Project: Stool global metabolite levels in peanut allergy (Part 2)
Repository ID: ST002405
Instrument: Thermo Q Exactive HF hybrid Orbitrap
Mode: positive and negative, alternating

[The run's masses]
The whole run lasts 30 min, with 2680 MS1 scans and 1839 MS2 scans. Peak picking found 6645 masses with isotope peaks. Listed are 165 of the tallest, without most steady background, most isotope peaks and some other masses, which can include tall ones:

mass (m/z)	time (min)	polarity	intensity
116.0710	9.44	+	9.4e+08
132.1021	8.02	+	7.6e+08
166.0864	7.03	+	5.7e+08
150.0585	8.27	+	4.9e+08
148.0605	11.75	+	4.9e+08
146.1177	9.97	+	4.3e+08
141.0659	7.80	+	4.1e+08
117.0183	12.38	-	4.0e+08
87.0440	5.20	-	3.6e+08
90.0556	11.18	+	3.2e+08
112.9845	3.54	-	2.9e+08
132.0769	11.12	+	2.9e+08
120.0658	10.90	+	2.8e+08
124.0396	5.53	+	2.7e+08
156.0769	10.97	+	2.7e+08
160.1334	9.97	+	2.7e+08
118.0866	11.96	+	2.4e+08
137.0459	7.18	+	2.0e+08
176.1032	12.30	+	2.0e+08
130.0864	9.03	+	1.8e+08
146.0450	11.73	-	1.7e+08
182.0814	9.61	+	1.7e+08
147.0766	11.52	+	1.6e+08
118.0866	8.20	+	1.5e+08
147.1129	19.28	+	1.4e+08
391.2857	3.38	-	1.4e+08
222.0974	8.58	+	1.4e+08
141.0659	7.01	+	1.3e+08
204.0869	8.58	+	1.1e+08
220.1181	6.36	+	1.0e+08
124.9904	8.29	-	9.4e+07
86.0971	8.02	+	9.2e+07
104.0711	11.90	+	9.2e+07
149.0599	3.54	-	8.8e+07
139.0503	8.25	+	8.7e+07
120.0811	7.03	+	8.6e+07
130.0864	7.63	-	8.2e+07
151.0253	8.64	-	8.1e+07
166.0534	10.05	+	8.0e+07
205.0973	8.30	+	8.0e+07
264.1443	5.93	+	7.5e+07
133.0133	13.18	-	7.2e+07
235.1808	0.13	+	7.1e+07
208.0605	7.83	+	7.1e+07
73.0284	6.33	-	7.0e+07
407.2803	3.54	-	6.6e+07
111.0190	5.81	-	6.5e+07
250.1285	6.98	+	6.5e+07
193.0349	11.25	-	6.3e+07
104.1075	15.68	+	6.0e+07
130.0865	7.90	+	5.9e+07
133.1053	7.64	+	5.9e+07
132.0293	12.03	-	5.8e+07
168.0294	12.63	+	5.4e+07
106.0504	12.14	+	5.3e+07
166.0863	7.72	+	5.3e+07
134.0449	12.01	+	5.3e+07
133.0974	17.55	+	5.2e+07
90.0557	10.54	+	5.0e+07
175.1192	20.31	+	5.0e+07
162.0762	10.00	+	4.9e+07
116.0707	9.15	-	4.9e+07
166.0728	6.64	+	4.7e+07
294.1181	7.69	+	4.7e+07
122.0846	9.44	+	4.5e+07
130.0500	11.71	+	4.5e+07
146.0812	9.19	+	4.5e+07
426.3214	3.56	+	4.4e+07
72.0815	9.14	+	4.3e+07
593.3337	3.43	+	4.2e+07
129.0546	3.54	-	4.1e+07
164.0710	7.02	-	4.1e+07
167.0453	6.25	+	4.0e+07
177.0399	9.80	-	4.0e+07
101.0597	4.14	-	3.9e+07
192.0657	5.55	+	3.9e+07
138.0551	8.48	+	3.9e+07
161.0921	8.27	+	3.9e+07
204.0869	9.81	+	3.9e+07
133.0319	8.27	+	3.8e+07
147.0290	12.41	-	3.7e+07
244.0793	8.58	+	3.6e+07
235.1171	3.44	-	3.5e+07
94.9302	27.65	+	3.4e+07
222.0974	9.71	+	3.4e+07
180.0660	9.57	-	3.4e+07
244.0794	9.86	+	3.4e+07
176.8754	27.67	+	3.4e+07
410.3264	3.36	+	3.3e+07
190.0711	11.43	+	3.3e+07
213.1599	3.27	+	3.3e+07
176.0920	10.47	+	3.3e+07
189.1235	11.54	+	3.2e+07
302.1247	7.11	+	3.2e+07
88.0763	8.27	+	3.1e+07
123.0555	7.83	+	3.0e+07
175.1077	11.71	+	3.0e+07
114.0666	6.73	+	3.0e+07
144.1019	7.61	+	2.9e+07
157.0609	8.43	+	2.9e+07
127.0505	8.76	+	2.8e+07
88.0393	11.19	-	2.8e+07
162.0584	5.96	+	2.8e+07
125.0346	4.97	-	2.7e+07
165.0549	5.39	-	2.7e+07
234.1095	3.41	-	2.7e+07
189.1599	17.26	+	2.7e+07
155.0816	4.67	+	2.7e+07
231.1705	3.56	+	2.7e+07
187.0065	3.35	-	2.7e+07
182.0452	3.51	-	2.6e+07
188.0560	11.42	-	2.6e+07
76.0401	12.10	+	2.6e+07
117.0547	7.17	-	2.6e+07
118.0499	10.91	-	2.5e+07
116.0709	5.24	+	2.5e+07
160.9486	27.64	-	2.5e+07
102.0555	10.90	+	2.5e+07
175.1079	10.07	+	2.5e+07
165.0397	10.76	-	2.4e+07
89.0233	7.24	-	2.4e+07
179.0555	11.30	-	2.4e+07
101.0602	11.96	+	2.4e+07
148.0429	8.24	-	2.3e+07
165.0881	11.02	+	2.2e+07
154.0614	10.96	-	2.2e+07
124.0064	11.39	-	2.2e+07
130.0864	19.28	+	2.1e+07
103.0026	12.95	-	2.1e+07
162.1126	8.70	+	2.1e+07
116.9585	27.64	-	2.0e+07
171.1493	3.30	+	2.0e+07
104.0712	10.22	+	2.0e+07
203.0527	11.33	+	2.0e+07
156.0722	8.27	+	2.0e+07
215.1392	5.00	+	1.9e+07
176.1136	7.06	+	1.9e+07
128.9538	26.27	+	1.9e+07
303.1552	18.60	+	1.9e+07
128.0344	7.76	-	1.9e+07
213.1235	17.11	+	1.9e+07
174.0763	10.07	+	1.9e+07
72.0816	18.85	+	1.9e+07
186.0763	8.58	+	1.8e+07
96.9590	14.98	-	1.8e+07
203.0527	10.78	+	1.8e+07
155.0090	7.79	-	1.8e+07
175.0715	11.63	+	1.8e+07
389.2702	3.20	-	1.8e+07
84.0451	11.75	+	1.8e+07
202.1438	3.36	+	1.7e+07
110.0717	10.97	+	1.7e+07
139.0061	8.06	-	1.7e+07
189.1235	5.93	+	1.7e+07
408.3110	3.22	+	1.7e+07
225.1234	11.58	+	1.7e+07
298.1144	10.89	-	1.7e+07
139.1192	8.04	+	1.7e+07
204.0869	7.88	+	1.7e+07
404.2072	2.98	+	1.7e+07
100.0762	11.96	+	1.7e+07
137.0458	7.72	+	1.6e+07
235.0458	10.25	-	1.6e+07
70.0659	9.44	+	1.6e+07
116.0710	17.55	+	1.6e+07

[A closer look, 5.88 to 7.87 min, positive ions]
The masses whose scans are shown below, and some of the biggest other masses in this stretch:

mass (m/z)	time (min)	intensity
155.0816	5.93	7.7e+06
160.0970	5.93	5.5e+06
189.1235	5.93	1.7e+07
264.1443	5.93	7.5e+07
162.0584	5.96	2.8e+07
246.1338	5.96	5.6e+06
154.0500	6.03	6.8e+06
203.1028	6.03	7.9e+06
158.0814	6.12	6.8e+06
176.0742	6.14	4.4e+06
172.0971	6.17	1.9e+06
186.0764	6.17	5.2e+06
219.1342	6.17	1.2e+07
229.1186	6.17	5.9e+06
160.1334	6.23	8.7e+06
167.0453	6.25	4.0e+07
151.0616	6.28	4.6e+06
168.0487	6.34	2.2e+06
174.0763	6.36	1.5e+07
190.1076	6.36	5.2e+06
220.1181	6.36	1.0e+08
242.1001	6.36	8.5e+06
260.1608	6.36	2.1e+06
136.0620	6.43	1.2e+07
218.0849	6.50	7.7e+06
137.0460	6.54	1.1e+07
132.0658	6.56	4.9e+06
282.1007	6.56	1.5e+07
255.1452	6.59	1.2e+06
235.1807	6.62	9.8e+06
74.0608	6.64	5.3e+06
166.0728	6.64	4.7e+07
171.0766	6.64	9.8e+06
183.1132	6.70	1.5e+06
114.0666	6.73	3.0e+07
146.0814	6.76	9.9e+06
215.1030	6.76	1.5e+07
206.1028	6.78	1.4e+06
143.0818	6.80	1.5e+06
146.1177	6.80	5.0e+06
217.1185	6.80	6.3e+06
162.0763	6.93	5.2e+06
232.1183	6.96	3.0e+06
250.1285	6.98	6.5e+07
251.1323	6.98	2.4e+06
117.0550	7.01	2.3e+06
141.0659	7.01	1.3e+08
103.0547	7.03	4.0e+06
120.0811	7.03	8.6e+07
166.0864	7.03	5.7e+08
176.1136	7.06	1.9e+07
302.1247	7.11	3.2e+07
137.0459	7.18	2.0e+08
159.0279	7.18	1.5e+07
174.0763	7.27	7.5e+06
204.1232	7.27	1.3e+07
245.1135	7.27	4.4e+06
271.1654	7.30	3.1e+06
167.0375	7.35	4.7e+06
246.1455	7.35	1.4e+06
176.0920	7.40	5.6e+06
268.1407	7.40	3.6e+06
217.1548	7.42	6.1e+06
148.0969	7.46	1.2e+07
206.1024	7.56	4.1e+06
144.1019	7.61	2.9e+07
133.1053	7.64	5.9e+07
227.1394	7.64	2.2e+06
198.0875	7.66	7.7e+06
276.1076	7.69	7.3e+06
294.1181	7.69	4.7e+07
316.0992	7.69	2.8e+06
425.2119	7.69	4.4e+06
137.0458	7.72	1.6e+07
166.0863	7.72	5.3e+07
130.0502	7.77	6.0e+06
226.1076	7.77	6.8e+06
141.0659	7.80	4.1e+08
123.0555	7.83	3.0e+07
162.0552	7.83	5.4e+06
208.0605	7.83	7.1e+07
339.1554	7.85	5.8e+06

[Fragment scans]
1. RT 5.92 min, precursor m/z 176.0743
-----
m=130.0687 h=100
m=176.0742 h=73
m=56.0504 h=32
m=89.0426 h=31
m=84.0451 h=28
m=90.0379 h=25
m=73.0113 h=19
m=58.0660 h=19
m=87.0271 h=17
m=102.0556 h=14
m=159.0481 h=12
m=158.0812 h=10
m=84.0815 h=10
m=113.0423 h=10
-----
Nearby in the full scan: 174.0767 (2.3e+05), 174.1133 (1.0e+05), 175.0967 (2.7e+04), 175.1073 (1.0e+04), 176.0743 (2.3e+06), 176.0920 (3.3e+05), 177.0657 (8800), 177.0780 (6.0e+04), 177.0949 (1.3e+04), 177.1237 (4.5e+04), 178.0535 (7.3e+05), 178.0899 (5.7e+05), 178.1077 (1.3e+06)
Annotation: Ion C7H14NO2S+, likely [M+H]+ of C7H13NO2S; structure open. Estimated probability 0.76. Class: Carboxylic acids and derivatives.
Possible structures for C7H13NO2S [M+H]+ (probability):
2,2-dimethyl-1,3-thiazinane-4-carboxylic acid, CC1(C)NC(C(=O)O)CCS1 (0.28)
2-ethyl-1,3-thiazinane-4-carboxylic acid, CCC1NC(C(=O)O)CCS1 (0.11)
none of these (0.61)
Fragment ions:
m/z 176.0742 C7H14NO2S+ precursor
m/z 159.0481 C7H11O2S+ (loss of NH3)
m/z 130.0687 C6H12NS+ (loss of CH2O2)
m/z 113.0423 C6H9S+ (loss of CH5NO2)
m/z 102.0556 C4H8NO2+ (loss of C3H6S)
m/z 90.0379 C3H8NS+ (loss of C4H6O2)
m/z 89.0426 C4H9S+ (loss of C3H5NO2)
m/z 87.0271 C4H7S+ (loss of C3H7NO2)
m/z 84.0815 C5H10N+ (loss of C2H4O2S)
m/z 84.0451 C4H6NO+ (loss of C3H8OS)
m/z 73.0113 C3H5S+ (loss of C4H9NO2)
m/z 58.0660 C3H8N+ (loss of C4H6O2S)
m/z 56.0504 C3H6N+ (loss of C4H8O2S)

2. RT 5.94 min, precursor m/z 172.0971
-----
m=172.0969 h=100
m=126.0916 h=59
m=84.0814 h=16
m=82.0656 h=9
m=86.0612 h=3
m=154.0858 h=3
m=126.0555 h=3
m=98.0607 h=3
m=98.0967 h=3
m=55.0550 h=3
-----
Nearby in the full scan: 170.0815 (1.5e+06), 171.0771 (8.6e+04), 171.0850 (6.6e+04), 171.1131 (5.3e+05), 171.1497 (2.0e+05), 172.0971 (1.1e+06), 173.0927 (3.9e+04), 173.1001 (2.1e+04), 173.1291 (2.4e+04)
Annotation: Ion C8H14NO3+, likely [M+H]+ of C8H13NO3; structure open. Estimated probability 0.95.
Fragment ions:
m/z 172.0969 C8H14NO3+ precursor
m/z 154.0858 C8H12NO2+ (loss of H2O)
m/z 126.0916 C7H12NO+ (loss of CH2O2)
m/z 126.0555 C6H8NO2+ (loss of C2H6O)
m/z 98.0967 C6H12N+ (loss of C2H2O3)
m/z 98.0607 C5H8NO+ (loss of C3H6O2)
m/z 84.0814 C5H10N+ (loss of C3H4O3)
m/z 82.0656 C5H8N+ (loss of C3H6O3)
m/z 55.0550 C4H7+ (loss of C4H7NO3)

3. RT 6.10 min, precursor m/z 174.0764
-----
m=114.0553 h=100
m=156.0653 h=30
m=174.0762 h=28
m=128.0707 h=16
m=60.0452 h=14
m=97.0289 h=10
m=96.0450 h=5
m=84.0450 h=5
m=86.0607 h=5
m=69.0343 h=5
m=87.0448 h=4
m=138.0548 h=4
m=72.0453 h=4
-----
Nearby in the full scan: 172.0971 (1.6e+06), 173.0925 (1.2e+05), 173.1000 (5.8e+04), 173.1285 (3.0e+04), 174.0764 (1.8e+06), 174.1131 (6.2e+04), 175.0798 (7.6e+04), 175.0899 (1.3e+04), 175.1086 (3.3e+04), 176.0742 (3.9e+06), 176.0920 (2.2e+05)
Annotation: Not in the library, but it fragments like Alaremycin 2 (CC(=O)NC(C)C(=O)CCC(=O)O) offset by -14.0157 = -CH2. (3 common, 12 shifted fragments) Ion C7H12NO4+, neutral C7H11NO4. The scaffold is a hypothesis.
Fragment ions:
m/z 174.0762 C7H12NO4+ precursor
m/z 156.0653 C7H10NO3+ (loss of H2O)
m/z 138.0548 C7H8NO2+ (loss of 2 H2O)
m/z 128.0707 C6H10NO2+ (loss of CH2O2)
m/z 114.0553 C5H8NO2+ (loss of C2H4O2)
m/z 97.0289 C5H5O2+ (loss of C2H7NO2)
m/z 96.0450 C5H6NO+ (loss of C2H6O3)
m/z 87.0448 C4H7O2+ (loss of C3H5NO2)
m/z 86.0607 C4H8NO+ (loss of C3H4O3)
m/z 72.0453 C3H6NO+ (loss of C4H6O3)
m/z 69.0343 C4H5O+ (loss of C3H7NO3)
m/z 60.0452 C2H6NO+ (loss of C5H6O3)

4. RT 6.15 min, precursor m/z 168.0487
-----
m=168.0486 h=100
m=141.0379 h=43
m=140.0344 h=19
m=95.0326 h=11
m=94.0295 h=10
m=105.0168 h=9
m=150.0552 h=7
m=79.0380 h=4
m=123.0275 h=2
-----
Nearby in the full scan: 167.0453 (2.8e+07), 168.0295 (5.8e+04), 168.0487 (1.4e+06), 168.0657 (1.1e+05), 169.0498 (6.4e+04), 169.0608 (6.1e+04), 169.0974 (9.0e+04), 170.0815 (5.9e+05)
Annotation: The ion is C7H7N2O3+. What was isolated is the M+1 isotope of that ion.

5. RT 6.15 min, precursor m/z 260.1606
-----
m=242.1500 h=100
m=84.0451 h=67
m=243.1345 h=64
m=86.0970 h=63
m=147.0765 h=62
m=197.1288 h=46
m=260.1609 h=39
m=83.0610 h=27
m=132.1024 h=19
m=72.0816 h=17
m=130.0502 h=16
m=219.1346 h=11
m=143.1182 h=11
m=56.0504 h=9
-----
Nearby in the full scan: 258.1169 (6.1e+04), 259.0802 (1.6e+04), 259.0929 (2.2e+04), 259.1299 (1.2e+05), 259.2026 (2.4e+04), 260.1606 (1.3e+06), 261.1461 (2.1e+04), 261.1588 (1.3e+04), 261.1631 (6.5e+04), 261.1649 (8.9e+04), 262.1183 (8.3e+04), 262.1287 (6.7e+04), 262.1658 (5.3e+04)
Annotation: Ion C11H22N3O4+, likely [M+H]+ of C11H21N3O4; structure open. Estimated probability 0.95. Class: Carboxylic acids and derivatives.
Possible structures for C11H21N3O4 [M+H]+ (probability):
Gln-Ile, CCC(C)C(NC(=O)C(N)CCC(N)=O)C(=O)O (0.10)
Gln-Leu, CC(C)CC(NC(=O)C(N)CCC(N)=O)C(=O)O (0.06)
none of these (0.84)
Fragment ions:
m/z 260.1609 C11H22N3O4+ precursor
m/z 243.1345 C11H19N2O4+ (loss of NH3)
m/z 242.1500 C11H20N3O3+ (loss of H2O)
m/z 219.1346 C9H19N2O4+ (loss of C2H3N)
m/z 197.1288 C10H17N2O2+ (loss of CH5NO2)
m/z 147.0765 C5H11N2O3+ (loss of C6H11NO)
m/z 143.1182 C7H15N2O+ (loss of C4H7NO3)
m/z 132.1024 C6H14NO2+ (loss of C5H8N2O2)
m/z 130.0502 C5H8NO3+ (loss of C6H14N2O)
m/z 86.0970 C5H12N+ (loss of C6H10N2O4)
m/z 84.0451 C4H6NO+ (loss of C7H16N2O3)
m/z 83.0610 C4H7N2+ (loss of C7H15NO4)
m/z 72.0816 C4H10N+ (loss of C7H12N2O4)
m/z 56.0504 C3H6N+

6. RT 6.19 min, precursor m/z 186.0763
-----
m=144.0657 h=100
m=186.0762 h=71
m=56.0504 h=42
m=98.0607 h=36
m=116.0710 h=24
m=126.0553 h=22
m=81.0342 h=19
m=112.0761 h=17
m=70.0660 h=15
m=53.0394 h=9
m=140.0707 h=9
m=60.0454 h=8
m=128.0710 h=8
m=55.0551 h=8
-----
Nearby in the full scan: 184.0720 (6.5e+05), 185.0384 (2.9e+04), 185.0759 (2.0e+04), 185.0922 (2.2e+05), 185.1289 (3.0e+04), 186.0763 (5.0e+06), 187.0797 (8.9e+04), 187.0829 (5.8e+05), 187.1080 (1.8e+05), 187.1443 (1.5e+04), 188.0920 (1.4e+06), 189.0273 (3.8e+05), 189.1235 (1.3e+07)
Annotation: The ion is C8H12NO4+. Estimated probability 0.99.
Fragment ions:
m/z 186.0762 C8H12NO4+ precursor
m/z 144.0657 C6H10NO3+ (loss of C2H2O)
m/z 140.0707 C7H10NO2+ (loss of CH2O2)
m/z 128.0710 C6H10NO2+ (loss of C2H2O2)
m/z 126.0553 C6H8NO2+ (loss of C2H4O2)
m/z 116.0710 C5H10NO2+ (loss of C3H2O2)
m/z 112.0761 C6H10NO+ (loss of C2H2O3)
m/z 98.0607 C5H8NO+ (loss of C3H4O3)
m/z 81.0342 C5H5O+ (loss of C3H7NO3)
m/z 70.0660 C4H8N+ (loss of C4H4O4)
m/z 60.0454 C2H6NO+ (loss of C6H6O3)
m/z 56.0504 C3H6N+ (loss of C5H6O4)
m/z 55.0551 C4H7+ (loss of C4H5NO4)
m/z 53.0394 C4H5+ (loss of C4H7NO4)

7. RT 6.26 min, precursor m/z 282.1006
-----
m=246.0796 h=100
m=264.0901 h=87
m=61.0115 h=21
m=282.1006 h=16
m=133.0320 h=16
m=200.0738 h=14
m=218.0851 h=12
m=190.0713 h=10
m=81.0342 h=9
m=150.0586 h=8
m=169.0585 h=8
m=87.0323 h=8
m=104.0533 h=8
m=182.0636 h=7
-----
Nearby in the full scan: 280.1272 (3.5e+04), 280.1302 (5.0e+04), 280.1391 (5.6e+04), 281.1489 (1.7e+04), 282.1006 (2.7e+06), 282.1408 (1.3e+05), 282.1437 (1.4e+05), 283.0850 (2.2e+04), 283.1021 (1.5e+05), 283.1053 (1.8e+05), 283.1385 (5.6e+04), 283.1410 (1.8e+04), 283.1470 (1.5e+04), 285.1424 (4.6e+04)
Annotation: Ion C10H20NO6S+, likely [M+H]+ of C10H19NO6S; structure open. Estimated probability 0.98. Class: Carboxylic acids and derivatives.
Possible structures for C10H19NO6S [M+H]+ (probability):
CSCCC(NC(=O)C(O)CC(O)CO)C(=O)O (in silico) (0.06)
CSCCC(NCC(=O)C(O)C(O)CO)C(=O)O (0.05)
none of these (0.89)
Fragment ions:
m/z 282.1006 C10H20NO6S+ precursor
m/z 264.0901 C10H18NO5S+ (loss of H2O)
m/z 246.0796 C10H16NO4S+ (loss of 2 H2O)
m/z 218.0851 C9H16NO3S+ (loss of CH2O2 + H2O)
m/z 200.0738 C9H14NO2S+
m/z 190.0713 C7H12NO5+ (loss of C3H8OS)
m/z 182.0636 C9H12NOS+
m/z 150.0586 C5H12NO2S+ (loss of C5H8O4)
m/z 133.0320 C5H9O2S+ (loss of C5H11NO4)
m/z 104.0533 C4H10NS+ (loss of C6H10O6)
m/z 81.0342 C5H5O+
m/z 61.0115 C2H5S+

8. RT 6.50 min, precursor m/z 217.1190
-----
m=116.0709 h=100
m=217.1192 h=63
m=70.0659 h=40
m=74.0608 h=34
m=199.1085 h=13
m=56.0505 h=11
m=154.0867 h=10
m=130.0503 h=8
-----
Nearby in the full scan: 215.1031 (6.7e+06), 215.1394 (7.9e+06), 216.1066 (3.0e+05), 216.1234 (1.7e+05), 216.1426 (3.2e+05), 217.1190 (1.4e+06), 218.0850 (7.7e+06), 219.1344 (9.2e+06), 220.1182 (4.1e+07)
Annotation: C9H16N2O4, [M+H]+: H-thr-pro-oh or an isomer (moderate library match). C(=O)(O)C1CCCN1C(=O)C(N)C(C)O. Class: Organic acids and derivatives / Carboxylic acids and derivatives.
Fragment ions:
m/z 217.1192 C9H17N2O4+ precursor
m/z 199.1085 C9H15N2O3+ (loss of H2O)
m/z 154.0867 C8H12NO2+ (loss of CH5NO2)
m/z 130.0503 C5H8NO3+ (loss of C4H9NO)
m/z 116.0709 C5H10NO2+ (loss of C4H7NO2)
m/z 74.0608 C3H8NO+ (loss of C6H9NO3)
m/z 70.0659 C4H8N+ (loss of C5H9NO4)
m/z 56.0505 C3H6N+ (loss of C6H11NO4)

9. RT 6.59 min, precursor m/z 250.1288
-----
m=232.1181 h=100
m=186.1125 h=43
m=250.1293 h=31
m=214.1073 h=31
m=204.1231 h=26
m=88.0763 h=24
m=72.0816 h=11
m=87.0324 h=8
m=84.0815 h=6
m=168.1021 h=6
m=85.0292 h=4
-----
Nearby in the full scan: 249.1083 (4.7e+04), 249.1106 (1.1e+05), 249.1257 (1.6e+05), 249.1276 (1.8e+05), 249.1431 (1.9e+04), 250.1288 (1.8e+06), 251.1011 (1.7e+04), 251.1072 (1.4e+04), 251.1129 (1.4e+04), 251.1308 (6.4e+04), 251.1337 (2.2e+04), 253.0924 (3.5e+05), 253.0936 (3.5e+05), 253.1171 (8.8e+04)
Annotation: Ion C10H20NO6+, likely [M+H]+ of C10H19NO6; structure open. Estimated probability 0.96. Class: Carboxylic acids and derivatives.
Possible structures for C10H19NO6 [M+H]+ (probability):
CC(C)C(NCC1(O)OCC(O)C1O)C(=O)O (in silico) (0.14)
CC(C)C(NCC(=O)C(O)C(O)CO)C(=O)O (0.13)
O=C(O)CCCCNCC1(O)OCC(O)C1O (0.04)
none of these (0.69)
Fragment ions:
m/z 250.1293 C10H20NO6+ precursor
m/z 232.1181 C10H18NO5+ (loss of H2O)
m/z 214.1073 C10H16NO4+ (loss of 2 H2O)
m/z 204.1231 C9H18NO4+ (loss of CH2O2)
m/z 186.1125 C9H16NO3+ (loss of CH2O2 + H2O)
m/z 168.1021 C9H14NO2+
m/z 88.0763 C4H10NO+ (loss of C6H10O5)
m/z 85.0292 C4H5O2+ (loss of C6H15NO4)
m/z 84.0815 C5H10N+ (loss of C5H10O6)
m/z 72.0816 C4H10N+ (loss of C6H10O6)

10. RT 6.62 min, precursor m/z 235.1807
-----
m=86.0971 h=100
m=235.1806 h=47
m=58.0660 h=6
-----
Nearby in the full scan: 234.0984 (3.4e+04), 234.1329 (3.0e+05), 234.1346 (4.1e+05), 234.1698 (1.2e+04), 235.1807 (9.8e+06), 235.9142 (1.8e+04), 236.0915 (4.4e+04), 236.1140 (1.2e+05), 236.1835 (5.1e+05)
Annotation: Ion C14H23N2O+, likely [M+H]+ of C14H22N2O; structure open. Estimated probability 0.99.
Fragment ions:
m/z 235.1806 C14H23N2O+ precursor
m/z 86.0971 C5H12N+ (loss of C9H11NO)
m/z 58.0660 C3H8N+ (loss of C11H15NO)

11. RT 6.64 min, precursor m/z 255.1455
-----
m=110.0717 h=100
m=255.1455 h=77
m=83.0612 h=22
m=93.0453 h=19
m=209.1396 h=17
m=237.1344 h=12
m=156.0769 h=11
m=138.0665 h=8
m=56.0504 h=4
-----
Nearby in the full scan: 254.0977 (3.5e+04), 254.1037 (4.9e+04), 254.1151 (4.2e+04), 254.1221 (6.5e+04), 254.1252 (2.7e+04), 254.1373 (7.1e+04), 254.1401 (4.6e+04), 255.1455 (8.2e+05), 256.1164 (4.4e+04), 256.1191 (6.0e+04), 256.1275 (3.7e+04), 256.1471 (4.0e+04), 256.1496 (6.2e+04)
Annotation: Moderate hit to histidyl-dl-valine, CC(C)C(NC(=O)C(N)Cc1cnc[nH]1)C(=O)O; C11H18N4O3 as [M+H]+. The formula is firmer than the structure.
Fragment ions:
m/z 255.1455 C11H19N4O3+ precursor
m/z 237.1344 C11H17N4O2+ (loss of H2O)
m/z 209.1396 C10H17N4O+ (loss of CH2O2)
m/z 156.0769 C6H10N3O2+ (loss of C5H9NO)
m/z 138.0665 C6H8N3O+ (loss of C5H11NO2)
m/z 110.0717 C5H8N3+ (loss of C6H11NO3)
m/z 93.0453 C5H5N2+ (loss of C6H14N2O3)
m/z 83.0612 C4H7N2+ (loss of C7H12N2O3)

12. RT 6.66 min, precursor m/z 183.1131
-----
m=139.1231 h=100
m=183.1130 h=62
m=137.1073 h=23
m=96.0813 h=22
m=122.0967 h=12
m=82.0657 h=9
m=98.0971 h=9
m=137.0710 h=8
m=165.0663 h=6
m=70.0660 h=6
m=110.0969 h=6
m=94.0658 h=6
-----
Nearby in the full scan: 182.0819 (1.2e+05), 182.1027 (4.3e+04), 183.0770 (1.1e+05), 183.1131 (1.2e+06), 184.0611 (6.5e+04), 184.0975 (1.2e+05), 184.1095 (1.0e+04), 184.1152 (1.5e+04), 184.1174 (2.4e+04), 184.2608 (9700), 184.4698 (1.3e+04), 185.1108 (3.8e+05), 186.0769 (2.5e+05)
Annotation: Ion C9H15N2O2+, likely [M+H]+ of C9H14N2O2; structure open. Estimated probability 0.82.
Possible structures for C9H14N2O2 [M+H]+ (probability):
AR-R17779, O=C1NCC2(CN3CCC2CC3)O1 (0.25)
none of these (0.75)
Fragment ions:
m/z 183.1130 C9H15N2O2+ precursor
m/z 139.1231 C8H15N2+ (loss of CO2)
m/z 137.1073 C8H13N2+ (loss of CH2O2)
m/z 137.0710 C7H9N2O+ (loss of C2H6O)
m/z 122.0967 C8H12N+ (loss of CH3NO2)
m/z 110.0969 C7H12N+ (loss of C2H3NO2)
m/z 98.0971 C6H12N+ (loss of C3H3NO2)
m/z 96.0813 C6H10N+ (loss of C3H5NO2)
m/z 94.0658 C6H8N+ (loss of C3H7NO2)
m/z 82.0657 C5H8N+ (loss of C4H7NO2)
m/z 70.0660 C4H8N+ (loss of C5H7NO2)

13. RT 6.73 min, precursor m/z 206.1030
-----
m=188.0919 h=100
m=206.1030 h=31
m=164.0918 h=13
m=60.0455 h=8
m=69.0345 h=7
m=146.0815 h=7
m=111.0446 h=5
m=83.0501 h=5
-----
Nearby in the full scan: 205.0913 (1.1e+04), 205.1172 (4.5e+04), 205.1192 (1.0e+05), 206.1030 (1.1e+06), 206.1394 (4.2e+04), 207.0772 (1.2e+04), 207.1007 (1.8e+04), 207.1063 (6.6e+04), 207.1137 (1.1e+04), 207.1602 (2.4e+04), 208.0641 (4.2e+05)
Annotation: Tentative composition C8H16NO5+. Estimated probability 0.89.
Possible structures for C8H15NO5 [M+H]+ (probability):
1-Deoxy-N-acetylglucosamine, CC(=O)NC1COC(CO)C(O)C1O (0.12)
none of these (0.88)
Fragment ions:
m/z 206.1030 C8H16NO5+ precursor
m/z 188.0919 C8H14NO4+ (loss of H2O)
m/z 164.0918 C6H14NO4+ (loss of C2H2O)
m/z 146.0815 C6H12NO3+ (loss of C2H4O2)
m/z 111.0446 C6H7O2+
m/z 83.0501 C5H7O+ (loss of C3H9NO4)
m/z 69.0345 C4H5O+ (loss of C4H11NO4)
m/z 60.0455 C2H6NO+ (loss of C6H10O4)

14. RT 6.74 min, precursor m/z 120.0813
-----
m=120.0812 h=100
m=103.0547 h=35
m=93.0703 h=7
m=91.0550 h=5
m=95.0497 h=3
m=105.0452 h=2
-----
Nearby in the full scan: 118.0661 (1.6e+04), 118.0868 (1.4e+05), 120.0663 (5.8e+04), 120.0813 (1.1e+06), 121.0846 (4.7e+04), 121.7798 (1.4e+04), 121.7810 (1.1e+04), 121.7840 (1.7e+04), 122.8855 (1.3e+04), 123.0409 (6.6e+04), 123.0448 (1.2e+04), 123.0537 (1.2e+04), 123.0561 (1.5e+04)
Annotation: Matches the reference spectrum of Phenylethanolamine. Formula C8H11NO, ion [M+H-H2O]+, structure NCC(O)c1ccccc1. Compound class: Organic nitrogen compounds / Organonitrogen compounds.
Fragment ions:
m/z 120.0812 C8H10N+ precursor
m/z 103.0547 C8H7+ (loss of NH3)
m/z 93.0703 C7H9+ (loss of HCN)
m/z 91.0550 C7H7+ benzyl/tropylium

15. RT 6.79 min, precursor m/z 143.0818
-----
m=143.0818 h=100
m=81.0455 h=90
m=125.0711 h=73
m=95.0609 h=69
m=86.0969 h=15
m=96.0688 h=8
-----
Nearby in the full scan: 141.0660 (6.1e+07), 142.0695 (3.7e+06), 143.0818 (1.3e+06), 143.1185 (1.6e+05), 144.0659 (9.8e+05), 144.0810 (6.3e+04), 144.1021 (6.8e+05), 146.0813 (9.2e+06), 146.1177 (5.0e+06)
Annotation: Ion C6H11N2O2+, likely [M+H]+ of C6H10N2O2; structure open. Estimated probability 0.98.
Fragment ions:
m/z 143.0818 C6H11N2O2+ precursor
m/z 125.0711 C6H9N2O+ (loss of H2O)
m/z 95.0609 C5H7N2+ (loss of CH4O2)
m/z 81.0455 C4H5N2+ (loss of C2H6O2)

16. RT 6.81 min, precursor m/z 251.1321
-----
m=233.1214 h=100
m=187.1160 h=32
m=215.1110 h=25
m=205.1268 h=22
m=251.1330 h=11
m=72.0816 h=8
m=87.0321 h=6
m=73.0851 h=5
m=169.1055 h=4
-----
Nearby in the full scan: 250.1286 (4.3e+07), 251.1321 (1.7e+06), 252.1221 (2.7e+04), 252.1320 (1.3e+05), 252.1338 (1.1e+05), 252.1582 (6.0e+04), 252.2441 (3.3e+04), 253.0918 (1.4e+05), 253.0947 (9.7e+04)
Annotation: The ion is C10H20NO6+. What was isolated is the M+1 isotope of that ion.

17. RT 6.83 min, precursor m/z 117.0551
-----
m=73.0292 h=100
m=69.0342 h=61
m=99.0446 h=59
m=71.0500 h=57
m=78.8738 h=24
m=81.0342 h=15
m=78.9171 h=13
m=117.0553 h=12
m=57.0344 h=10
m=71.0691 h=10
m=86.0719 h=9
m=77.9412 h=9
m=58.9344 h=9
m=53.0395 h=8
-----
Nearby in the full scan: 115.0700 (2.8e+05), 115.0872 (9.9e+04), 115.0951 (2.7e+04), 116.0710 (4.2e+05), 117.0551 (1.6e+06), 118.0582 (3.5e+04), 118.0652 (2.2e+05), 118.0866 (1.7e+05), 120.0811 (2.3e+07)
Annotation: The ion is C5H9O3+. Estimated probability 1.00.
Fragment ions:
m/z 117.0553 C5H9O3+ precursor
m/z 99.0446 C5H7O2+ (loss of H2O)
m/z 81.0342 C5H5O+ (loss of 2 H2O)
m/z 73.0292 C3H5O2+ (loss of C2H4O)
m/z 71.0500 C4H7O+ (loss of CH2O2)
m/z 69.0342 C4H5O+ (loss of CH4O2)
m/z 57.0344 C3H5O+ (loss of C2H4O2)
m/z 53.0395 C4H5+ (loss of CH2O2 + H2O)

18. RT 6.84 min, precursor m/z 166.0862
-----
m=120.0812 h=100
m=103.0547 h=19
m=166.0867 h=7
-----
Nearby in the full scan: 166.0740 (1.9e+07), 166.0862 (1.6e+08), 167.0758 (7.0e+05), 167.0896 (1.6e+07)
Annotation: Neutral formula C9H11NO2 ([M+H]+); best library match Phenylalanine, SMILES NC(Cc1ccccc1)C(=O)O. Compound class: Organic acids and derivatives / Carboxylic acids and derivatives.
Fragment ions:
m/z 166.0867 C9H12NO2+ precursor
m/z 120.0812 C8H10N+ (loss of CH2O2)
m/z 103.0547 C8H7+ (loss of CH5NO2)

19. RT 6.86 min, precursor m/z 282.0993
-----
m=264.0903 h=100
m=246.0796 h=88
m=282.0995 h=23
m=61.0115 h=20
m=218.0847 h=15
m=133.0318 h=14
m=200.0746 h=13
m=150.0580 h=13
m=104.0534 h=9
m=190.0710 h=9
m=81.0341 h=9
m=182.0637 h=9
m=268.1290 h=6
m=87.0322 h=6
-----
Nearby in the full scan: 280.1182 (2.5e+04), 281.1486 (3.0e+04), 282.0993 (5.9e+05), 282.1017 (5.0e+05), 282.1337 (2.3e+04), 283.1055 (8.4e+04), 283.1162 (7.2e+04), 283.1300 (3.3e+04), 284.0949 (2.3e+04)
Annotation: Ion C10H20NO6S+, likely [M+H]+ of C10H19NO6S; structure open. Estimated probability 0.97. Class: Carboxylic acids and derivatives.
Possible structures for C10H19NO6S [M+H]+ (probability):
CSCCC(NC(=O)C(O)CC(O)CO)C(=O)O (in silico) (0.06)
CSCCC(NCC(=O)C(O)C(O)CO)C(=O)O (0.05)
none of these (0.89)
Fragment ions:
m/z 282.0995 C10H20NO6S+ precursor
m/z 264.0903 C10H18NO5S+ (loss of H2O)
m/z 246.0796 C10H16NO4S+ (loss of 2 H2O)
m/z 218.0847 C9H16NO3S+ (loss of CH2O2 + H2O)
m/z 200.0746 C9H14NO2S+
m/z 190.0710 C7H12NO5+ (loss of C3H8OS)
m/z 182.0637 C9H12NOS+
m/z 150.0580 C5H12NO2S+ (loss of C5H8O4)
m/z 133.0318 C5H9O2S+ (loss of C5H11NO4)
m/z 104.0534 C4H10NS+ (loss of C6H10O6)
m/z 81.0341 C5H5O+
m/z 61.0115 C2H5S+

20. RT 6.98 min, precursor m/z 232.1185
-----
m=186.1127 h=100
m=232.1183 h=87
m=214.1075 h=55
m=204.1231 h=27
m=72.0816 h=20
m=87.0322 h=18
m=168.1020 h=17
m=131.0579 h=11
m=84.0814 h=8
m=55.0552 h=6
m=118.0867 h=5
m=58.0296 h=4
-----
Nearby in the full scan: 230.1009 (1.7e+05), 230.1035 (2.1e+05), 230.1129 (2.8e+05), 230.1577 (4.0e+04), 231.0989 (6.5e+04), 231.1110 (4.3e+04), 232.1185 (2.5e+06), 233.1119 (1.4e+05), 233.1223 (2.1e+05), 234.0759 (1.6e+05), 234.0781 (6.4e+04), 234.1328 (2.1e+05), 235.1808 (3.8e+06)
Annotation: This mass peaks at the same time as that of scan 9, and the two masses fit one molecule, C10H19NO6, as [M+H]+ there and [M+H-H2O]+ here. So this ion is probably C10H18NO5+.
Possible structures for C10H19NO6 [M+H-H2O]+ (probability):
CC(C)C(NCC(=O)C(O)C(O)CO)C(=O)O (0.34)
CC(C)C(NCC1(O)OCC(O)C1O)C(=O)O (in silico) (0.03)
none of these (0.63)
Fragment ions:
m/z 232.1183 C10H18NO5+ precursor
m/z 214.1075 C10H16NO4+ (loss of H2O)
m/z 204.1231 C9H18NO4+ (loss of CO)
m/z 186.1127 C9H16NO3+ (loss of CH2O2)
m/z 168.1020 C9H14NO2+ (loss of CH2O2 + H2O)
m/z 118.0867 C5H12NO2+ (loss of C5H6O3)
m/z 84.0814 C5H10N+ (loss of C5H8O5)
m/z 72.0816 C4H10N+ (loss of C6H8O5)
m/z 58.0296 C2H4NO+ (loss of C8H14O4)
m/z 55.0552 C4H7+ (loss of C6H11NO5)

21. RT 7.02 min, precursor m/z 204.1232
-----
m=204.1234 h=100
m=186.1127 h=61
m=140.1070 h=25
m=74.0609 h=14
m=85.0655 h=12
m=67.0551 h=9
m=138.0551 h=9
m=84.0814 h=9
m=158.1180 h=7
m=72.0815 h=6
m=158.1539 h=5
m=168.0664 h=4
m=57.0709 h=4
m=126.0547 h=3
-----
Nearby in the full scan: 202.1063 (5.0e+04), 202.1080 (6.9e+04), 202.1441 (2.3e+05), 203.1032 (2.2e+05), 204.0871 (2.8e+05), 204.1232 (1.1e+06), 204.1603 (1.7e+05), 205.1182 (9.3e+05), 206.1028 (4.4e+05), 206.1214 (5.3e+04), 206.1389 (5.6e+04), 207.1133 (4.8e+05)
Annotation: The ion is C9H18NO4+. Estimated probability 1.00. Class: Carboxylic acids and derivatives.
Fragment ions:
m/z 204.1234 C9H18NO4+ precursor
m/z 186.1127 C9H16NO3+ (loss of H2O)
m/z 158.1180 C8H16NO2+ (loss of CH2O2)
m/z 140.1070 C8H14NO+ (loss of CH2O2 + H2O)
m/z 138.0551 C7H8NO2+
m/z 126.0547 C6H8NO2+
m/z 85.0655 C5H9O+ (loss of C4H9NO3)
m/z 84.0814 C5H10N+ (loss of C4H8O4)
m/z 74.0609 C3H8NO+ (loss of C6H10O3)
m/z 72.0815 C4H10N+ (loss of C5H8O4)
m/z 67.0551 C5H7+ (loss of C4H11NO4)
m/z 57.0709 C4H9+ (loss of C5H9NO4)

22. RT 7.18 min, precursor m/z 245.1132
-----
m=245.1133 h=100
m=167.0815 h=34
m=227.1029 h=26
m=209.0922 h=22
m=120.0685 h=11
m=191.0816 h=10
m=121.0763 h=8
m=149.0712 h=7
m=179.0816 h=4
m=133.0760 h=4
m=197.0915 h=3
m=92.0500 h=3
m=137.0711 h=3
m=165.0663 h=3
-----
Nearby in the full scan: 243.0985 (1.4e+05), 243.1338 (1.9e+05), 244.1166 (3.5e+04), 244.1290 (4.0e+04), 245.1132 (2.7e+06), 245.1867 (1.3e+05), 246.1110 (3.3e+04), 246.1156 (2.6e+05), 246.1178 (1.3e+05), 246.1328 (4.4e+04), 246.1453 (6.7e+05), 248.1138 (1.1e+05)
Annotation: Ion C10H17N2O5+, likely [M+H]+ of C10H16N2O5; structure open. Estimated probability 0.99.
Fragment ions:
m/z 245.1133 C10H17N2O5+ precursor
m/z 227.1029 C10H15N2O4+ (loss of H2O)
m/z 209.0922 C10H13N2O3+ (loss of 2 H2O)
m/z 197.0915 C9H13N2O3+ (loss of CH4O2)
m/z 191.0816 C10H11N2O2+ (loss of 3 H2O)
m/z 179.0816 C9H11N2O2+
m/z 167.0815 C8H11N2O2+ (loss of C2H6O3)
m/z 165.0663 C8H9N2O2+
m/z 149.0712 C8H9N2O+
m/z 137.0711 C7H9N2O+ (loss of C3H8O4)
m/z 133.0760 C8H9N2+
m/z 121.0763 C7H9N2+ (loss of C3H8O5)
m/z 120.0685 C7H8N2+•
m/z 92.0500 C6H6N+ (loss of C4H11NO5)

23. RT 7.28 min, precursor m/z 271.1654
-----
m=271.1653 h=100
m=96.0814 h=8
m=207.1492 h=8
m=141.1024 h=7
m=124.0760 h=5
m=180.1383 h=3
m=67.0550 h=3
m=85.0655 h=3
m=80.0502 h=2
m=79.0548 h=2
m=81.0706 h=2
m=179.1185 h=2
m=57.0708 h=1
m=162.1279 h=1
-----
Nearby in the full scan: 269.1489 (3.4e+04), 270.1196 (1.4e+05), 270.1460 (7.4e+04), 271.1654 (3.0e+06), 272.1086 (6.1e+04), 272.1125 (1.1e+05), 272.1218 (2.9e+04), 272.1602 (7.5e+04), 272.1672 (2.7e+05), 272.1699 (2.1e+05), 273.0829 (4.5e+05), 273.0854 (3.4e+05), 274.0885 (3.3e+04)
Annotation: Tentative composition C13H23N2O4+. Estimated probability 0.67.
Fragment ions:
m/z 271.1653 C13H23N2O4+ precursor
m/z 207.1492 C12H19N2O+ (loss of CH2O2 + H2O)
m/z 180.1383 C11H18NO+ (loss of C2H5NO3)
m/z 179.1185 C10H15N2O+ (loss of C3H8O3)
m/z 162.1279 C11H16N+ (loss of C2H7NO4)
m/z 141.1024 C7H13N2O+ (loss of C6H10O3)
m/z 124.0760 C7H10NO+ (loss of C6H13NO3)
m/z 96.0814 C6H10N+ (loss of C7H13NO4)
m/z 85.0655 C5H9O+ (loss of C8H14N2O3)
m/z 81.0706 C6H9+ (loss of C7H14N2O4)
m/z 80.0502 C5H6N+ (loss of C8H17NO4)
m/z 79.0548 C6H7+ (loss of C7H16N2O4)
m/z 67.0550 C5H7+
m/z 57.0708 C4H9+

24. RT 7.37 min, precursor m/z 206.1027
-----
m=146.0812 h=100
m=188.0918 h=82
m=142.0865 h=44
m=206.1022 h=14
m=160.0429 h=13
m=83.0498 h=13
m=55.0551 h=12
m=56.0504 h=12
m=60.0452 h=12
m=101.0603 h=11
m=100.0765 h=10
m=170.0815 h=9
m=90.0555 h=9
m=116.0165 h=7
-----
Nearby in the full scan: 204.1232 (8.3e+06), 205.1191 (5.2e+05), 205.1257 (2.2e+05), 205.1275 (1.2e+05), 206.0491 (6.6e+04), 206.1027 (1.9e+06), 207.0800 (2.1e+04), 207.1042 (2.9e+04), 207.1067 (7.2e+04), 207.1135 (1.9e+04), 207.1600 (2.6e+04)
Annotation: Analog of Alaremycin 2 (CC(=O)NC(C)C(=O)CCC(=O)O); mass difference +18.0106, +H2O. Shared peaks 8, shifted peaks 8. Ion formula C8H16NO5+. The scaffold is a hypothesis.
Fragment ions:
m/z 206.1022 C8H16NO5+ precursor
m/z 188.0918 C8H14NO4+ (loss of H2O)
m/z 170.0815 C8H12NO3+ (loss of 2 H2O)
m/z 146.0812 C6H12NO3+ (loss of C2H4O2)
m/z 142.0865 C7H12NO2+ (loss of CH2O2 + H2O)
m/z 101.0603 C5H9O2+ (loss of C3H7NO3)
m/z 100.0765 C5H10NO+ (loss of C3H6O4)
m/z 90.0555 C3H8NO2+ (loss of C5H8O3)
m/z 83.0498 C5H7O+ (loss of C3H9NO4)
m/z 60.0452 C2H6NO+ (loss of C6H10O4)
m/z 56.0504 C3H6N+ (loss of C5H10O5)
m/z 55.0551 C4H7+ (loss of C4H9NO5)

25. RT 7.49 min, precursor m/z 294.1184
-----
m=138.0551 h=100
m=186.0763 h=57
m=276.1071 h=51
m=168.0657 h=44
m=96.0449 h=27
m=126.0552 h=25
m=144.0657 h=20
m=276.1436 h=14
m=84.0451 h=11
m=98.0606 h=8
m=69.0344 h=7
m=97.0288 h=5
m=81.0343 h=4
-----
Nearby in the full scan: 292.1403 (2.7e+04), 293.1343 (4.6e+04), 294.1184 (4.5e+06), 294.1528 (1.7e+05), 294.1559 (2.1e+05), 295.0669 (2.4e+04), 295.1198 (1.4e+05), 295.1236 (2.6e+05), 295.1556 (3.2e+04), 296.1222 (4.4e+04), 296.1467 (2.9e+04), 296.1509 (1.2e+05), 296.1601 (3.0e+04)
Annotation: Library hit: N-Acetylmuramic Acid; C11H19NO8; [M+H]+; CC(=O)NC1C(O)OC(CO)C(O)C1OC(C)C(=O)O. (Organic oxygen compounds > Organooxygen compounds).
Fragment ions:
m/z 276.1071 C11H18NO7+ (loss of H2O)
m/z 186.0763 C8H12NO4+ (loss of C3H8O4)
m/z 168.0657 C8H10NO3+
m/z 144.0657 C6H10NO3+ (loss of C5H10O5)
m/z 138.0551 C7H8NO2+
m/z 126.0552 C6H8NO2+ (loss of C5H12O6)
m/z 98.0606 C5H8NO+ (loss of C6H12O7)
m/z 97.0288 C5H5O2+ (loss of C6H15NO6)
m/z 96.0449 C5H6NO+ (loss of C6H14O7)
m/z 84.0451 C4H6NO+
m/z 81.0343 C5H5O+

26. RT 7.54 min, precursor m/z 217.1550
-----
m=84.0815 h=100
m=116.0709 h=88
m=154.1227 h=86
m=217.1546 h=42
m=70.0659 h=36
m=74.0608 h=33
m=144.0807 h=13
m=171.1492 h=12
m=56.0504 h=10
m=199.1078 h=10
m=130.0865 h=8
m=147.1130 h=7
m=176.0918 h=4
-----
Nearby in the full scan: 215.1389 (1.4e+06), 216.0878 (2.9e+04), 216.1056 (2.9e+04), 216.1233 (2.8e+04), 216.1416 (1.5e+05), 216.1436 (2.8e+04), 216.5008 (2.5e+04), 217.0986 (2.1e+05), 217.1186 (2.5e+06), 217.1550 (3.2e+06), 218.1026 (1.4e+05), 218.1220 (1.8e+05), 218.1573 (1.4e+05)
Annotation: Ion C10H21N2O3+, likely [M+H]+ of C10H20N2O3; structure open. Estimated probability 0.94.
Fragment ions:
m/z 217.1546 C10H21N2O3+ precursor
m/z 171.1492 C9H19N2O+ (loss of CH2O2)
m/z 154.1227 C9H16NO+ (loss of CH5NO2)
m/z 147.1130 C6H15N2O2+ (loss of C4H6O)
m/z 130.0865 C6H12NO2+ (loss of C4H9NO)
m/z 116.0709 C5H10NO2+ (loss of C5H11NO)
m/z 84.0815 C5H10N+ (loss of C5H11NO3)
m/z 74.0608 C3H8NO+ (loss of C7H13NO2)
m/z 70.0659 C4H8N+ (loss of C6H13NO3)
m/z 56.0504 C3H6N+ (loss of C7H15NO3)

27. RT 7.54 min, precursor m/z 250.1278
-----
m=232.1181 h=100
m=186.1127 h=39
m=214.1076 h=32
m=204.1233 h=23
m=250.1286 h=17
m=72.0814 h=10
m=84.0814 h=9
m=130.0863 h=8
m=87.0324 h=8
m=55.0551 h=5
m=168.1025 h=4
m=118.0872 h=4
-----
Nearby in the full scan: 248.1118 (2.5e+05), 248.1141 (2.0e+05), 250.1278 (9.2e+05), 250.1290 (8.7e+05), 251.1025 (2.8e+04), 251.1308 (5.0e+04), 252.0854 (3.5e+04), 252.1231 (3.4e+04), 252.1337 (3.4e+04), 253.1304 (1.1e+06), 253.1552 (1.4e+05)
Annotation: Ion C10H20NO6+, likely [M+H]+ of C10H19NO6; structure open. Estimated probability 0.97. Class: Carboxylic acids and derivatives.
Possible structures for C10H19NO6 [M+H]+ (probability):
CC(C)C(NCC1(O)OCC(O)C1O)C(=O)O (in silico) (0.14)
CC(C)C(NCC(=O)C(O)C(O)CO)C(=O)O (0.13)
O=C(O)CCCCNCC1(O)OCC(O)C1O (0.04)
none of these (0.69)
Fragment ions:
m/z 250.1286 C10H20NO6+ precursor
m/z 232.1181 C10H18NO5+ (loss of H2O)
m/z 214.1076 C10H16NO4+ (loss of 2 H2O)
m/z 204.1233 C9H18NO4+ (loss of CH2O2)
m/z 186.1127 C9H16NO3+ (loss of CH2O2 + H2O)
m/z 168.1025 C9H14NO2+
m/z 130.0863 C6H12NO2+ (loss of C4H8O4)
m/z 118.0872 C5H12NO2+ (loss of C5H8O4)
m/z 84.0814 C5H10N+ (loss of C5H10O6)
m/z 72.0814 C4H10N+ (loss of C6H10O6)
m/z 55.0551 C4H7+ (loss of C6H13NO6)

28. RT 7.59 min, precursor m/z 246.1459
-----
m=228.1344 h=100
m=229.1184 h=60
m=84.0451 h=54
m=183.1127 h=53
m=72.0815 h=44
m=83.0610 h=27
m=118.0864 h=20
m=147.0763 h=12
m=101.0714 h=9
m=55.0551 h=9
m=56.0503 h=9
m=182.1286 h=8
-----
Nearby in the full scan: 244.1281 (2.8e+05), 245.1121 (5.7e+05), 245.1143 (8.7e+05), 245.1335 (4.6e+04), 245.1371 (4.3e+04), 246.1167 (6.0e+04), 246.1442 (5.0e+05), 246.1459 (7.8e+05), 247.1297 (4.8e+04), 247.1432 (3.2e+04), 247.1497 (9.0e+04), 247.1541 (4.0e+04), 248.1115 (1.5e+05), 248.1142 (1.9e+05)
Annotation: Ion C10H20N3O4+, likely [M+H]+ of C10H19N3O4; structure open. Estimated probability 0.99. Class: Carboxylic acids and derivatives.
Possible structures for C10H19N3O4 [M+H]+ (probability):
Glutaminyl-Valine, CC(C)C(NC(=O)C(N)CCC(N)=O)C(=O)O (0.45)
none of these (0.55)
Fragment ions:
m/z 229.1184 C10H17N2O4+ (loss of NH3)
m/z 228.1344 C10H18N3O3+ (loss of H2O)
m/z 183.1127 C9H15N2O2+ (loss of CH5NO2)
m/z 182.1286 C9H16N3O+ (loss of CH2O2 + H2O)
m/z 147.0763 C5H11N2O3+ (loss of C5H9NO)
m/z 118.0864 C5H12NO2+ (loss of C5H8N2O2)
m/z 101.0714 C4H9N2O+ (loss of C6H11NO3)
m/z 84.0451 C4H6NO+ (loss of C6H14N2O3)
m/z 83.0610 C4H7N2+ (loss of C6H13NO4)
m/z 72.0815 C4H10N+ (loss of C6H10N2O4)
m/z 56.0503 C3H6N+ (loss of C7H14N2O4)
m/z 55.0551 C4H7+ (loss of C6H13N3O4)

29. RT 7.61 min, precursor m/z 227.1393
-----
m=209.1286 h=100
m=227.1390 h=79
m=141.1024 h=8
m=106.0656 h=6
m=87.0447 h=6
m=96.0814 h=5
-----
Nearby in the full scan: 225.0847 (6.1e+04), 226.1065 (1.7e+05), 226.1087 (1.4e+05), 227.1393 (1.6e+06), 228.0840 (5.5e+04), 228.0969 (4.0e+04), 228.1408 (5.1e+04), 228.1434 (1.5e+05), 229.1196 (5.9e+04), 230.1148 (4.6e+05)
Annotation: Ion C11H19N2O3+, likely [M+H]+ of C11H18N2O3; structure open. Estimated probability 0.82.
Fragment ions:
m/z 227.1390 C11H19N2O3+ precursor
m/z 209.1286 C11H17N2O2+ (loss of H2O)
m/z 141.1024 C7H13N2O+ (loss of C4H6O2)
m/z 106.0656 C7H8N+ (loss of C4H11NO3)
m/z 96.0814 C6H10N+ (loss of C5H9NO3)
m/z 87.0447 C4H7O2+ (loss of C7H12N2O)

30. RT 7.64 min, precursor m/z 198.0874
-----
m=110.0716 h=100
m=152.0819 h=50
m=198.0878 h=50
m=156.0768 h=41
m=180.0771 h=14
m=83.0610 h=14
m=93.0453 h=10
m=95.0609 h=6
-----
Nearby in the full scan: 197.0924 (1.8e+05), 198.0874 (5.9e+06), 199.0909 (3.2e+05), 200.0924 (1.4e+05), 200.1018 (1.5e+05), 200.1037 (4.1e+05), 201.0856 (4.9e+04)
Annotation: Level 2: N-Acetylhistidine | C8H11N3O3 | [M+H]+ | CC(=O)NC(Cc1cnc[nH]1)C(=O)O.
Fragment ions:
m/z 198.0878 C8H12N3O3+ precursor
m/z 180.0771 C8H10N3O2+ (loss of H2O)
m/z 156.0768 C6H10N3O2+ (loss of C2H2O)
m/z 152.0819 C7H10N3O+ (loss of CH2O2)
m/z 110.0716 C5H8N3+ histidine immonium
m/z 95.0609 C5H7N2+ (loss of C3H5NO3)
m/z 93.0453 C5H5N2+ (loss of C3H7NO3)
m/z 83.0610 C4H7N2+ (*Cc1cnc[nH]1)

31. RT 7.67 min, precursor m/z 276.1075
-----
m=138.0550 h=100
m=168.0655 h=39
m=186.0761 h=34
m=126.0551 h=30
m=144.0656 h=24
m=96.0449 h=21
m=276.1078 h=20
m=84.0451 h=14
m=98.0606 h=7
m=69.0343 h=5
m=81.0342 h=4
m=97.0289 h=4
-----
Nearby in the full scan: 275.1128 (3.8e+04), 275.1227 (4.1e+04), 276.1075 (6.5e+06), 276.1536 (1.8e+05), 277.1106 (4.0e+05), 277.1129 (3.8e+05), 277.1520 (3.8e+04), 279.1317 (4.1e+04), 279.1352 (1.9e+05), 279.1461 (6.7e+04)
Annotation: Elutes with scan 25, and the two masses fit one molecule, C11H19NO8, as [M+H]+ there and [M+H-H2O]+ here. That would make the ion C11H18NO7+.
Fragment ions:
m/z 276.1078 C11H18NO7+ precursor
m/z 186.0761 C8H12NO4+ (loss of C3H6O3)
m/z 168.0655 C8H10NO3+ (loss of C3H8O4)
m/z 144.0656 C6H10NO3+ (loss of C5H8O4)
m/z 138.0550 C7H8NO2+ (loss of C4H10O5)
m/z 126.0551 C6H8NO2+ (loss of C5H10O5)
m/z 98.0606 C5H8NO+ (loss of C6H10O6)
m/z 97.0289 C5H5O2+ (loss of C6H13NO5)
m/z 96.0449 C5H6NO+ (loss of C6H12O6)
m/z 84.0451 C4H6NO+ (loss of C7H12O6)
m/z 81.0342 C5H5O+ (loss of C6H13NO6)
m/z 69.0343 C4H5O+

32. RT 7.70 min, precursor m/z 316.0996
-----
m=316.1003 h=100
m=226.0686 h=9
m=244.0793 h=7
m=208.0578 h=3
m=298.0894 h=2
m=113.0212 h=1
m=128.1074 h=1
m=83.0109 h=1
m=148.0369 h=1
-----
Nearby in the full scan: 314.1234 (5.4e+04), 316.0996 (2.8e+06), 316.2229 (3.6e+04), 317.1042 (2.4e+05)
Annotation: This mass peaks at the same time as that of scan 25, and together they fit one molecule, C11H19NO8, as [M+H]+ there and [M+Na]+ here. N-Acetylmuramic Acid, C11H19NO8, [M+Na]+, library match (level 2). SMILES C1(CO)OC(O)C(NC(C)=O)C(OC(C)C(=O)O)C1O. Compound class: Organic oxygen compounds > Organooxygen compounds.
Fragment ions:
m/z 316.1003 C11H19NNaO8+ precursor
m/z 298.0894 C11H17NNaO7+ (loss of H2O)
m/z 244.0793 C8H15NNaO6+ (loss of C3H4O2)
m/z 226.0686 C8H13NNaO5+ (loss of C3H6O3)
m/z 208.0578 C8H11NNaO4+ (loss of C3H8O4)
m/z 148.0369 C6H7NNaO2+ (loss of C5H12O6)
m/z 113.0212 C3H6NaO3+
m/z 83.0109 C2H4NaO2+

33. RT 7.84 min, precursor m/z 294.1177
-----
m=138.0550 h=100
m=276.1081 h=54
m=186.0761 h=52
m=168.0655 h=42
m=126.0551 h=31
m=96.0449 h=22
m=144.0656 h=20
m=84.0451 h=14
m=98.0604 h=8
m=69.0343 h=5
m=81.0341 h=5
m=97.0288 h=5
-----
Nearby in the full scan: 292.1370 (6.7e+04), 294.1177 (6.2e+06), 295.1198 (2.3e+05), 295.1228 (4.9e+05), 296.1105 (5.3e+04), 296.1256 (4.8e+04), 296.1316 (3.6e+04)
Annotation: N-Acetylmuramic Acid, C11H19NO8, [M+H]+, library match (level 2). SMILES CC(=O)NC1C(O)OC(CO)C(O)C1OC(C)C(=O)O.
Fragment ions:
m/z 276.1081 C11H18NO7+ (loss of H2O)
m/z 186.0761 C8H12NO4+ (loss of C3H8O4)
m/z 168.0655 C8H10NO3+
m/z 144.0656 C6H10NO3+ (loss of C5H10O5)
m/z 138.0550 C7H8NO2+
m/z 126.0551 C6H8NO2+ (loss of C5H12O6)
m/z 98.0604 C5H8NO+ (loss of C6H12O7)
m/z 97.0288 C5H5O2+ (loss of C6H15NO6)
m/z 96.0449 C5H6NO+ (loss of C6H14O7)
m/z 84.0451 C4H6NO+
m/z 81.0341 C5H5O+

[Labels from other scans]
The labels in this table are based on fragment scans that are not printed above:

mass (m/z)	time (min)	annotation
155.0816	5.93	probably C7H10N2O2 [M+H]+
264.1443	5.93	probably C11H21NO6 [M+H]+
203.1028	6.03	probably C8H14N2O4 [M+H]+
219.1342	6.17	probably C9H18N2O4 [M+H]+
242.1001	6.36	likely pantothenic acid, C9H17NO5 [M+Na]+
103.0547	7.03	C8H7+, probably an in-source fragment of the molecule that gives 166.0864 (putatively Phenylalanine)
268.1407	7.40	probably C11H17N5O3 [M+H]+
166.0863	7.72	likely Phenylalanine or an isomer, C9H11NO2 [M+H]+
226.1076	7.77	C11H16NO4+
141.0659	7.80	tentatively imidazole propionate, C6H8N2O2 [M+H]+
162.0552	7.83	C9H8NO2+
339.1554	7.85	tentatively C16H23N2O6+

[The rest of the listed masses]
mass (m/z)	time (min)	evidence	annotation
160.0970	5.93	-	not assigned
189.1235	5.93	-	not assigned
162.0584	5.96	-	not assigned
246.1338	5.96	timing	probably [M+H-H2O]+ of the molecule that gives 264.1443 (C11H21NO6)
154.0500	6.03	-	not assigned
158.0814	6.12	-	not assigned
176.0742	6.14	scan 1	probably C7H13NO2S [M+H]+
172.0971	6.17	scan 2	probably C8H13NO3 [M+H]+
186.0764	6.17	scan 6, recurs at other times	C8H12NO4+ (perhaps background, or a peak's tail)
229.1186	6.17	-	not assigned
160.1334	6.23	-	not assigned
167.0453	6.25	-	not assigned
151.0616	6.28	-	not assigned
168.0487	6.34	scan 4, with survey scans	probably an isotope peak of 167.0453
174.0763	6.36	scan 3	C7H12NO4+
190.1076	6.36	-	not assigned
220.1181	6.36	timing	probably [M+H]+ of the molecule that gives 242.1001 (likely pantothenic acid)
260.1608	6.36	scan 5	probably C11H21N3O4 [M+H]+
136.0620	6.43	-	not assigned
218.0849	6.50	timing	probably an in-source fragment of the molecule that gives 282.1007 (C10H19NO6S)
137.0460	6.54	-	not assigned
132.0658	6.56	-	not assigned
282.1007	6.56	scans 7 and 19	probably C10H19NO6S [M+H]+
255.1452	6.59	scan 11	tentatively histidyl-dl-valine or an isomer, C11H18N4O3 [M+H]+
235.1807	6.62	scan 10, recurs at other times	probably C14H22N2O [M+H]+ (perhaps background, or a peak's tail)
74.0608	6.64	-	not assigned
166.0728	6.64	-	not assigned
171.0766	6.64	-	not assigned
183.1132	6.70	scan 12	probably C9H14N2O2 [M+H]+
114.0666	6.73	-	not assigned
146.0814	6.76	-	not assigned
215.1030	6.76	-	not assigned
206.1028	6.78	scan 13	tentatively C8H16NO5+
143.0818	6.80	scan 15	probably C6H10N2O2 [M+H]+
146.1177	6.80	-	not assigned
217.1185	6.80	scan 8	tentatively H-thr-pro-oh or an isomer, C9H16N2O4 [M+H]+
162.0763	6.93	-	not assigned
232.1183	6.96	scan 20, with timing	probably [M+H-H2O]+ of the molecule that gives 250.1285 (C10H19NO6)
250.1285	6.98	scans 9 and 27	probably C10H19NO6 [M+H]+
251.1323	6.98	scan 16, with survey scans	probably an isotope peak of 250.1285
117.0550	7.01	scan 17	C5H9O3+
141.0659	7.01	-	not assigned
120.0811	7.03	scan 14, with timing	putatively Phenylethanolamine, C8H11NO [M+H-H2O]+, though it may just be an in-source fragment of the molecule that gives 166.0864 (putatively Phenylalanine)
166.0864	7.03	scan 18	putatively Phenylalanine, C9H11NO2 [M+H]+
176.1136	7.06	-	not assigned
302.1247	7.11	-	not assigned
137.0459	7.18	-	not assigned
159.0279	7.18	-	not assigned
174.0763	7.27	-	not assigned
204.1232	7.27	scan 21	C9H18NO4+
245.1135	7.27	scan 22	probably C10H16N2O5 [M+H]+
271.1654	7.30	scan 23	tentatively C13H23N2O4+
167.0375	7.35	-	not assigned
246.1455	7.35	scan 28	probably C10H19N3O4 [M+H]+
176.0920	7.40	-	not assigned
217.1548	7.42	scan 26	probably C10H20N2O3 [M+H]+
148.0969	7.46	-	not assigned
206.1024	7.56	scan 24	C8H16NO5+
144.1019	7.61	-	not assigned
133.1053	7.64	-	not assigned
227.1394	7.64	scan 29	probably C11H18N2O3 [M+H]+
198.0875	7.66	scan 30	putatively N-Acetylhistidine, C8H11N3O3 [M+H]+
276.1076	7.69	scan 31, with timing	probably [M+H-H2O]+ of the molecule that gives 294.1181 (putatively N-Acetylmuramic Acid)
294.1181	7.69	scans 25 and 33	putatively N-Acetylmuramic Acid, C11H19NO8 [M+H]+
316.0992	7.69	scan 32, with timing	probably [M+Na]+ of the molecule that gives 294.1181 (putatively N-Acetylmuramic Acid)
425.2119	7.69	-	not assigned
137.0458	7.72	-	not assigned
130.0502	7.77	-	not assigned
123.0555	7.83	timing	probably [M+H-H2O]+ of the molecule that gives 141.0659 (tentatively imidazole propionate)
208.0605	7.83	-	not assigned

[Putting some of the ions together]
- At 5.93 min, 2 masses probably come from one molecule, C11H21NO6: 264.1443 [M+H]+ and 246.1338 [M+H-H2O]+.
- At 6.36 min, 2 masses probably come from one molecule, likely pantothenic acid (C9H17NO5): 242.1001 [M+Na]+ and 220.1181 [M+H]+.
- At 6.56 min, 2 masses probably come from one molecule, C10H19NO6S: 282.1007 [M+H]+ and 218.0849 fragment.
- At 6.98 min, 2 masses probably come from one molecule, C10H19NO6: 250.1285 [M+H]+ and 232.1183 [M+H-H2O]+.
- At 7.03 min, 2 masses probably come from one molecule, putatively Phenylalanine (C9H11NO2): 166.0864 [M+H]+ and 103.0547 fragment.
- At 7.69 min, 3 masses probably come from one molecule, putatively N-Acetylmuramic Acid (C11H19NO8): 294.1181 [M+H]+, 316.0992 [M+Na]+ and 276.1076 [M+H-H2O]+.
- At 7.80 min, 2 masses probably come from one molecule, tentatively imidazole propionate (C6H8N2O2): 141.0659 [M+H]+ and 123.0555 [M+H-H2O]+.